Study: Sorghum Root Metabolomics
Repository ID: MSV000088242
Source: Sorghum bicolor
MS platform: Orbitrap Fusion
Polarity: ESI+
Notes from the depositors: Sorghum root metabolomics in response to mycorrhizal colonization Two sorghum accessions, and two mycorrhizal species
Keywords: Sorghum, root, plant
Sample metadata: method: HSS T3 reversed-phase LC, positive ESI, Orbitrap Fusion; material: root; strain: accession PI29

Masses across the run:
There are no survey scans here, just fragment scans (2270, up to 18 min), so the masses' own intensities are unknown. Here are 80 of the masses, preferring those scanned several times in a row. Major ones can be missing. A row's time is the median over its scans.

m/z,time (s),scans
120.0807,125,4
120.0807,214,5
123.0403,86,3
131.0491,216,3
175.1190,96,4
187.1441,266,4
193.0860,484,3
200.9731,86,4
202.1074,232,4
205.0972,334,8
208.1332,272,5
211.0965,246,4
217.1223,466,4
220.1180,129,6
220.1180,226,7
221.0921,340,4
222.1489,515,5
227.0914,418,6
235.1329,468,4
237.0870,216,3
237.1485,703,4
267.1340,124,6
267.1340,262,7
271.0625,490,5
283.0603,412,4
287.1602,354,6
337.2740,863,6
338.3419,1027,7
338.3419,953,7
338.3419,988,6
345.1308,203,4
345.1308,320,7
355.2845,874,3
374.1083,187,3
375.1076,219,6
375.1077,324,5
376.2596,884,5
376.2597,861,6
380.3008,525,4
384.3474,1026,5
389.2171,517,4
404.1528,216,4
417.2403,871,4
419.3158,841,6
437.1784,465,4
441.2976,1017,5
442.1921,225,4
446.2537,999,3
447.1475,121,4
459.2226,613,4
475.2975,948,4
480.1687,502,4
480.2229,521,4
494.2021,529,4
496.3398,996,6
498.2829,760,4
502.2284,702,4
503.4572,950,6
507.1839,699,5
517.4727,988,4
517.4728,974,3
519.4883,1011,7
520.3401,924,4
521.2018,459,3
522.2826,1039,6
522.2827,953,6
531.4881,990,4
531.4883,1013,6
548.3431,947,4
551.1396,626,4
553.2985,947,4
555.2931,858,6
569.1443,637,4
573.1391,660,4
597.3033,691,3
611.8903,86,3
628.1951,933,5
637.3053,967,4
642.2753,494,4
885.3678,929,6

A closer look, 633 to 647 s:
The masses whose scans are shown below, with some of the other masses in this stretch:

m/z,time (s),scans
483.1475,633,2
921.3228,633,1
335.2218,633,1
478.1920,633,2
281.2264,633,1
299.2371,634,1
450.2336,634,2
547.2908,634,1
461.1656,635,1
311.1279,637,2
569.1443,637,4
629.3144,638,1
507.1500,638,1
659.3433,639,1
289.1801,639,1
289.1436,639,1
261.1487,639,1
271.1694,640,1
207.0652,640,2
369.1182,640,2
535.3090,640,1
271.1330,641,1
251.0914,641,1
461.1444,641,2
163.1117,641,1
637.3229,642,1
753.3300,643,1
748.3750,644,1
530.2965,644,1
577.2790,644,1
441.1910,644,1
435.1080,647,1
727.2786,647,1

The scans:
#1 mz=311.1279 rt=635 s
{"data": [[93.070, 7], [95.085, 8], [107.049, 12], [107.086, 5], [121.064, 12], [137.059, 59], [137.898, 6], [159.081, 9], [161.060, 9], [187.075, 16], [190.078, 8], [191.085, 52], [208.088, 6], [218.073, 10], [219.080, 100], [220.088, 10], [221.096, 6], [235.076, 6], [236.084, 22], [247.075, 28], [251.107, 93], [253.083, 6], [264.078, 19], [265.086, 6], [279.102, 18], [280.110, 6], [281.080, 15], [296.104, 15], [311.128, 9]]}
Composition C19H19O4+; not identified further.
Annotated peaks: 93.070 = C7H9+; 95.085 = C7H11+; 107.049 = C7H7O+; 107.086 = C8H11+; 121.064 = C8H9O+; 137.059 = C8H9O2+; 159.081 = C11H11O+; 161.060 = C10H9O2+; 187.075 = C12H11O2+; 191.085 = C15H11+; 219.080 = C16H11O+ loss of C3H8O3; 221.096 = C16H13O+ loss of C3H6O3; 247.075 = C17H11O2+; 251.107 = C17H15O2+ loss of C2H4O2; 265.086 = C17H13O3+ loss of C2H6O; 279.102 = C18H15O3+ loss of CH4O; 281.080 = C17H13O4+ loss of C2H6; 296.104 = C18H16O4+•; 311.128 = C19H19O4+ (precursor)

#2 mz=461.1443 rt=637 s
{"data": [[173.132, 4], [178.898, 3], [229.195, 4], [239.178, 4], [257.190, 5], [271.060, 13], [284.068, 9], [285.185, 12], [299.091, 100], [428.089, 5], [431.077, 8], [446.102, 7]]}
Ion C23H25O10+, likely [M+H]+ of C23H24O10; structure open.
Annotated peaks: 173.132 = C13H17+; 271.060 = C15H11O5+; 299.091 = C17H15O5+

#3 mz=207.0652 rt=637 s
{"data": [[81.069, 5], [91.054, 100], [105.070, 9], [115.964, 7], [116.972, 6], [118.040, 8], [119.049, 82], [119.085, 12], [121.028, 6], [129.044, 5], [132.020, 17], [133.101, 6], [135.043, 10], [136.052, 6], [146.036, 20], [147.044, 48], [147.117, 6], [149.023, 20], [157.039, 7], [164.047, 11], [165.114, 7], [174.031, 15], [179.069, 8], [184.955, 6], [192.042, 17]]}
Composition C11H11O4+; not identified further.
Annotated peaks: 91.054 = C7H7+; 105.070 = C8H9+; 119.049 = C8H7O+ loss of C3H4O3; 119.085 = C9H11+ loss of C2O4; 121.028 = C7H5O2+ loss of C4H6O2; 135.043 = C8H7O2+ loss of C3H4O2; 146.036 = C9H6O2+•; 147.044 = C9H7O2+ loss of C2H4O2; 149.023 = C8H5O3+ loss of C3H6O; 164.047 = C9H8O3+•; 174.031 = C10H6O3+•; 179.069 = C10H11O3+ loss of CO; 192.042 = C10H8O4+•

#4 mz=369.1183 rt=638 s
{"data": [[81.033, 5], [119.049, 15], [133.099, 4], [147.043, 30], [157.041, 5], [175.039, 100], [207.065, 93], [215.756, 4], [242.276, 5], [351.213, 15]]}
Composition C17H21O9+; not identified further.
Annotated peaks: 81.033 = C5H5O+; 119.049 = C8H7O+; 147.043 = C9H7O2+; 175.039 = C10H7O3+; 207.065 = C11H11O4+

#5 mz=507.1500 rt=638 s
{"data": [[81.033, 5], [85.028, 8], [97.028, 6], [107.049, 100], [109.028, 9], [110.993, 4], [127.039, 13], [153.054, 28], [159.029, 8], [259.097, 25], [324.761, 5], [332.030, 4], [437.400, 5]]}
Composition C24H27O12+; not identified further.
Annotated peaks: 81.033 = C5H5O+; 85.028 = C4H5O2+; 97.028 = C5H5O2+; 107.049 = C7H7O+; 109.028 = C6H5O2+; 127.039 = C6H7O3+; 153.054 = C8H9O3+; 159.029 = C6H7O5+; 259.097 = C15H15O4+

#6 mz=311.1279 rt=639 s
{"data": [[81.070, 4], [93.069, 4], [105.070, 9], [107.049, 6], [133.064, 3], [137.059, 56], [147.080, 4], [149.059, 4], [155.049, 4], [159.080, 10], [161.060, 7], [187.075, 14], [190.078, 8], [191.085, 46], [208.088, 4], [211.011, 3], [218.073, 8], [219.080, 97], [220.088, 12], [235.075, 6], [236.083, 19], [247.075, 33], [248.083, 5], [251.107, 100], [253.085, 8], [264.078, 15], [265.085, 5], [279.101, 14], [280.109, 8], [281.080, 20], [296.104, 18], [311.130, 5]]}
Composition C19H19O4+; not identified further.
Annotated peaks: 105.070 = C8H9+; 107.049 = C7H7O+; 137.059 = C8H9O2+; 155.049 = C11H7O+; 159.080 = C11H11O+; 161.060 = C10H9O2+; 187.075 = C12H11O2+; 191.085 = C15H11+; 219.080 = C16H11O+ loss of C3H8O3; 220.088 = C16H12O+•; 235.075 = C16H11O2+ loss of C3H8O2; 236.083 = C16H12O2+•; 247.075 = C17H11O2+; 251.107 = C17H15O2+ loss of C2H4O2; 253.085 = C16H13O3+ loss of C3H6O; 264.078 = C17H12O3+•; 265.085 = C17H13O3+ loss of C2H6O; 279.101 = C18H15O3+ loss of CH4O; 281.080 = C17H13O4+ loss of C2H6; 296.104 = C18H16O4+•; 311.130 = C19H19O4+ (precursor)

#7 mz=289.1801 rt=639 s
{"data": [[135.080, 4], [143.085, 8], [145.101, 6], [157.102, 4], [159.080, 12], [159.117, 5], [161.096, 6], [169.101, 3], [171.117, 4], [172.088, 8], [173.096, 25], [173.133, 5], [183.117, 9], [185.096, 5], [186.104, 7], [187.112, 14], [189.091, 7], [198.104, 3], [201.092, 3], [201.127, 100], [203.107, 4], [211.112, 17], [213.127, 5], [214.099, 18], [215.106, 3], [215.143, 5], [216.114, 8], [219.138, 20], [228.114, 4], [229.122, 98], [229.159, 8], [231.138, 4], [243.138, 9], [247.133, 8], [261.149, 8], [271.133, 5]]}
Composition C18H25O3+; not identified further.
Structure candidates for C18H24O3 [M+H]+, most likely first: CC1=C(CCC(C)O)C2=C(C)C3(CC3)C(C)(O)C(=O)C2=C1 7%; CCOCc1c2c(c(OC)c3occ(C)c13)CCCC2C 4%; CCCOC1c2c(C)coc2C(=O)C2=CCCC(C)C21C 3%; other 86%
Annotated peaks: 135.080 = C9H11O+; 143.085 = C11H11+; 145.101 = C11H13+; 159.080 = C11H11O+; 159.117 = C12H15+; 161.096 = C11H13O+; 173.096 = C12H13O+; 173.133 = C13H17+; 183.117 = C14H15+; 185.096 = C13H13O+; 187.112 = C13H15O+; 189.091 = C12H13O2+; 201.127 = C14H17O+ loss of C4H8O2; 211.112 = C15H15O+; 213.127 = C15H17O+ loss of C3H8O2; 214.099 = C14H14O2+•; 215.143 = C15H19O+ loss of C3H6O2; 219.138 = C14H19O2+ loss of C4H6O; 229.122 = C15H17O2+ loss of C3H8O; 229.159 = C16H21O+ loss of C2H4O2; 243.138 = C16H19O2+ loss of C2H6O; 247.133 = C15H19O3+ loss of C3H6; 261.149 = C16H21O3+ loss of C2H4

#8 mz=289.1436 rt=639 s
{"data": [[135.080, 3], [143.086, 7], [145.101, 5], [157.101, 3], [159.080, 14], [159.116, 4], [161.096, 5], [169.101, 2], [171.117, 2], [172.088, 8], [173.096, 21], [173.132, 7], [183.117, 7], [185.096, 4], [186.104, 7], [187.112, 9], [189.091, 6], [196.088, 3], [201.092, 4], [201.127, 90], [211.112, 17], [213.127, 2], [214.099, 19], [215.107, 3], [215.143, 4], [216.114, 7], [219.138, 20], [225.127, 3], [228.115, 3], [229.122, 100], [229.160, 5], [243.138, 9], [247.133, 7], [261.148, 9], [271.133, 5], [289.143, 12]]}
Composition C17H21O4+; not identified further.
Annotated peaks: 143.086 = C11H11+; 145.101 = C11H13+; 159.080 = C11H11O+; 161.096 = C11H13O+; 173.096 = C12H13O+; 173.132 = C13H17+; 183.117 = C14H15+; 187.112 = C13H15O+; 189.091 = C12H13O2+; 201.127 = C14H17O+ loss of C3H4O3; 211.112 = C15H15O+ loss of C2H6O3; 214.099 = C14H14O2+•; 219.138 = C14H19O2+ loss of C3H2O2; 229.122 = C15H17O2+ loss of C2H4O2; 243.138 = C16H19O2+ loss of CH2O2; 247.133 = C15H19O3+ loss of C2H2O; 261.148 = C16H21O3+ loss of CO; 271.133 = C17H19O3+ loss of H2O; 289.143 = C17H21O4+ (precursor)

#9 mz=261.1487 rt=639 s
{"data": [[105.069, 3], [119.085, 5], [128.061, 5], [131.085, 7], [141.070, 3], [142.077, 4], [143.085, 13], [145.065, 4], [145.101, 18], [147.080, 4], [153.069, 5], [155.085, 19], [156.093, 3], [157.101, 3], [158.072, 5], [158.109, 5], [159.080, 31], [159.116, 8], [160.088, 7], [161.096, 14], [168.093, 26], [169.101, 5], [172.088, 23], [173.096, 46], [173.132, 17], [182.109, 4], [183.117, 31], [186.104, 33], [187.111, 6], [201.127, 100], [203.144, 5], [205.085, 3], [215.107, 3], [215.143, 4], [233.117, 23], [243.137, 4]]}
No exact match. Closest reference: 3-(2,2-dimethyl(2H-3,4,5,6-tetrahydropyran-4-yl))-3-(4-methylphenyl)propanoic acid, Cc1ccc(C(CC(=O)O)C2CCOC(C)(C)C2)cc1 ([M+H-H2O]+ 259.1693), shifted by +1.9793 (+O -CH2). That gives C16H21O3+. The formula is firmer than the structure.
Annotated peaks: 105.069 = C8H9+; 119.085 = C9H11+; 131.085 = C10H11+; 141.070 = C11H9+; 143.085 = C11H11+; 145.065 = C10H9O+; 145.101 = C11H13+; 147.080 = C10H11O+; 155.085 = C12H11+; 157.101 = C12H13+; 159.080 = C11H11O+; 159.116 = C12H15+; 161.096 = C11H13O+; 169.101 = C13H13+ loss of C3H8O3; 172.088 = C12H12O+•; 173.096 = C12H13O+ loss of C4H8O2; 173.132 = C13H17+ loss of C3H4O3; 183.117 = C14H15+ loss of C2H6O3; 186.104 = C13H14O+•; 187.111 = C13H15O+ loss of C3H6O2; 201.127 = C14H17O+ loss of C2H4O2; 205.085 = C12H13O3+ loss of C4H8; 215.143 = C15H19O+ loss of CH2O2; 243.137 = C16H19O2+ loss of H2O

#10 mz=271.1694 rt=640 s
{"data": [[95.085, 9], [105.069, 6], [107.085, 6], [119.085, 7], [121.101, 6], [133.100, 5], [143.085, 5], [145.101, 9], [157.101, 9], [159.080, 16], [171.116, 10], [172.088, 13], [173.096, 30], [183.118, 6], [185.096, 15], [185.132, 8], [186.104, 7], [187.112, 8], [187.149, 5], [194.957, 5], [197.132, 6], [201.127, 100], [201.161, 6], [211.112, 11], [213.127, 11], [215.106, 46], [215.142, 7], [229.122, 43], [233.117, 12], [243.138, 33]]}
Composition C18H23O2+; not identified further.
Annotated peaks: 95.085 = C7H11+; 105.069 = C8H9+; 107.085 = C8H11+; 119.085 = C9H11+; 121.101 = C9H13+; 133.100 = C10H13+; 143.085 = C11H11+; 145.101 = C11H13+; 157.101 = C12H13+; 159.080 = C11H11O+; 171.116 = C13H15+; 172.088 = C12H12O+•; 173.096 = C12H13O+ loss of C6H10O; 185.096 = C13H13O+ loss of C5H10O; 185.132 = C14H17+ loss of C4H6O2; 197.132 = C15H17+ loss of C3H6O2; 201.127 = C14H17O+ loss of C4H6O; 211.112 = C15H15O+ loss of C3H8O; 213.127 = C15H17O+ loss of C3H6O; 215.106 = C14H15O2+ loss of C4H8; 215.142 = C15H19O+ loss of C3H4O; 229.122 = C15H17O2+ loss of C3H6; 243.138 = C16H19O2+ loss of C2H4

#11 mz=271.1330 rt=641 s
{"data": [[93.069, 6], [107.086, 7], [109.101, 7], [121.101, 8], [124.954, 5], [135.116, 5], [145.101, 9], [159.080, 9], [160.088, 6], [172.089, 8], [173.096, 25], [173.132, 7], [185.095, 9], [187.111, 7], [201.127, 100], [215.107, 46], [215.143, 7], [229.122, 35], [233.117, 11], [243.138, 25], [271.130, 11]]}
Composition C17H19O3+; not identified further.
Annotated peaks: 93.069 = C7H9+; 107.086 = C8H11+; 109.101 = C8H13+; 121.101 = C9H13+; 135.116 = C10H15+; 145.101 = C11H13+; 159.080 = C11H11O+; 173.096 = C12H13O+ loss of C5H6O2; 173.132 = C13H17+ loss of C4H2O3; 185.095 = C13H13O+ loss of C4H6O2; 187.111 = C13H15O+ loss of C4H4O2; 201.127 = C14H17O+ loss of C3H2O2; 215.107 = C14H15O2+ loss of C3H4O; 215.143 = C15H19O+ loss of C2O2; 229.122 = C15H17O2+ loss of C2H2O; 233.117 = C14H17O3+ loss of C3H2; 243.138 = C16H19O2+ loss of CO; 271.130 = C17H19O3+ (precursor)

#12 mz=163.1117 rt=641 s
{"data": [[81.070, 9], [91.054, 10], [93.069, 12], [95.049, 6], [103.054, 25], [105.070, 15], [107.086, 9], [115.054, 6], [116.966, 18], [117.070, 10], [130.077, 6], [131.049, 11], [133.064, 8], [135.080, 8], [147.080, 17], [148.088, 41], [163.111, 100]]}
Composition C11H15O+; not identified further.
Annotated peaks: 81.070 = C6H9+ loss of C5H6O; 91.054 = C7H7+ loss of C4H8O; 93.069 = C7H9+ loss of C4H6O; 95.049 = C6H7O+ loss of C5H8; 103.054 = C8H7+ loss of C3H8O; 105.070 = C8H9+ loss of C3H6O; 107.086 = C8H11+ loss of C3H4O; 115.054 = C9H7+; 117.070 = C9H9+ loss of C2H6O; 130.077 = C10H10+•; 133.064 = C9H9O+ loss of C2H6; 135.080 = C9H11O+ loss of C2H4; 147.080 = C10H11O+ loss of CH4; 148.088 = C10H12O+•; 163.111 = C11H15O+ (precursor)

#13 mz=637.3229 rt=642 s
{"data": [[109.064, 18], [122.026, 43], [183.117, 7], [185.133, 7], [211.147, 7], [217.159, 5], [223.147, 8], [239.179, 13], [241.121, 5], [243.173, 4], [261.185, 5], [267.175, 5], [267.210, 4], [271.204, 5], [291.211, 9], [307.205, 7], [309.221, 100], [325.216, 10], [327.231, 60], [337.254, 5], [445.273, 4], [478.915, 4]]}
Best ion formula, uncertain: C33H50NO9S+. What was isolated is the M+1 isotope of that ion.

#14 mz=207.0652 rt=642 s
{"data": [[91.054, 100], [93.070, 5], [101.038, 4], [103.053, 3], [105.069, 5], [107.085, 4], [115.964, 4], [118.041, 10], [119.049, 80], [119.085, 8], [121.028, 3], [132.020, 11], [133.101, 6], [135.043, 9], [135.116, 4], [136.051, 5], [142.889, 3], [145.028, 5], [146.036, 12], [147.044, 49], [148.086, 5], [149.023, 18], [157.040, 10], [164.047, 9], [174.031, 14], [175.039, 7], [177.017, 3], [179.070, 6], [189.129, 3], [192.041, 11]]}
Composition C11H11O4+; not identified further.
Annotated peaks: 91.054 = C7H7+; 93.070 = C7H9+; 101.038 = C8H5+; 105.069 = C8H9+; 107.085 = C8H11+ loss of C3O4; 118.041 = C8H6O+•; 119.049 = C8H7O+ loss of C3H4O3; 119.085 = C9H11+ loss of C2O4; 135.043 = C8H7O2+ loss of C3H4O2; 145.028 = C9H5O2+ loss of C2H6O2; 146.036 = C9H6O2+•; 147.044 = C9H7O2+ loss of C2H4O2; 149.023 = C8H5O3+ loss of C3H6O; 174.031 = C10H6O3+•; 175.039 = C10H7O3+ loss of CH4O; 179.070 = C10H11O3+ loss of CO; 192.041 = C10H8O4+•

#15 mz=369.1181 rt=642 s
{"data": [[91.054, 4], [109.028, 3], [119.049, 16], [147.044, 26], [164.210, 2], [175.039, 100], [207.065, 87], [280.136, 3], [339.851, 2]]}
Composition C17H21O9+; not identified further.
Annotated peaks: 119.049 = C8H7O+; 147.044 = C9H7O2+; 175.039 = C10H7O3+; 207.065 = C11H11O4+

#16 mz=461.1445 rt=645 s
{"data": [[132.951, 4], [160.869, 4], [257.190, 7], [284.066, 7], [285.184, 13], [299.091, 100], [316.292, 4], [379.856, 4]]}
Ion C23H25O10+, likely [M+H]+ of C23H24O10; structure open.
Annotated peaks: 299.091 = C17H15O5+

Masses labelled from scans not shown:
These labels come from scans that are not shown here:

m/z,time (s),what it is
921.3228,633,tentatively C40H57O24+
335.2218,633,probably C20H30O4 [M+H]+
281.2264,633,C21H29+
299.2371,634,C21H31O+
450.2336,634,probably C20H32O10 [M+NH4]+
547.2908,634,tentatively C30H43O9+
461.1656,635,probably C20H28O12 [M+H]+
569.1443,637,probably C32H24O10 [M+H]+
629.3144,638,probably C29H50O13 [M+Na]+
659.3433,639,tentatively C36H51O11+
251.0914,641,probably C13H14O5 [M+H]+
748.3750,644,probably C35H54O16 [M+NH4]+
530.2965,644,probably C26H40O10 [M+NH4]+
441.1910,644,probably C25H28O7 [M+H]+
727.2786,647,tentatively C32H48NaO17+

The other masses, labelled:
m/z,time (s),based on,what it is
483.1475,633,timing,probably [M+Na]+ of the molecule that gives 461.1656 (C20H28O12)
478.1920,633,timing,probably [M+NH4]+ of the molecule that gives 461.1656 (C20H28O12)
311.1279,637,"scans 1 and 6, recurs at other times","C19H19O4+ (perhaps background, or a peak's tail)"
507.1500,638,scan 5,C24H27O12+
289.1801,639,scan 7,C18H25O3+
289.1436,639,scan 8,C17H21O4+
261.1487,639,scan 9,C16H21O3+
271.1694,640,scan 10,C18H23O2+
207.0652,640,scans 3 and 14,C11H11O4+
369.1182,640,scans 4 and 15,C17H21O9+
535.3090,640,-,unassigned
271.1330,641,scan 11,C17H19O3+
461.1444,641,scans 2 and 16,probably C23H24O10 [M+H]+
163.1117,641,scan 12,C11H15O+
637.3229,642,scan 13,perhaps an isotope peak of C33H50NO9S+
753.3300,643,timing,probably [M+Na]+ of the molecule that gives 748.3750 (C35H54O16)
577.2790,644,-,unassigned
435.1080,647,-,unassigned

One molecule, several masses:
- At 635 s, 3 masses probably come from one molecule, C20H28O12: 461.1656 [M+H]+, 483.1475 [M+Na]+ and 478.1920 [M+NH4]+.
- At 644 s, 2 masses probably come from one molecule, C35H54O16: 748.3750 [M+NH4]+ and 753.3300 [M+Na]+.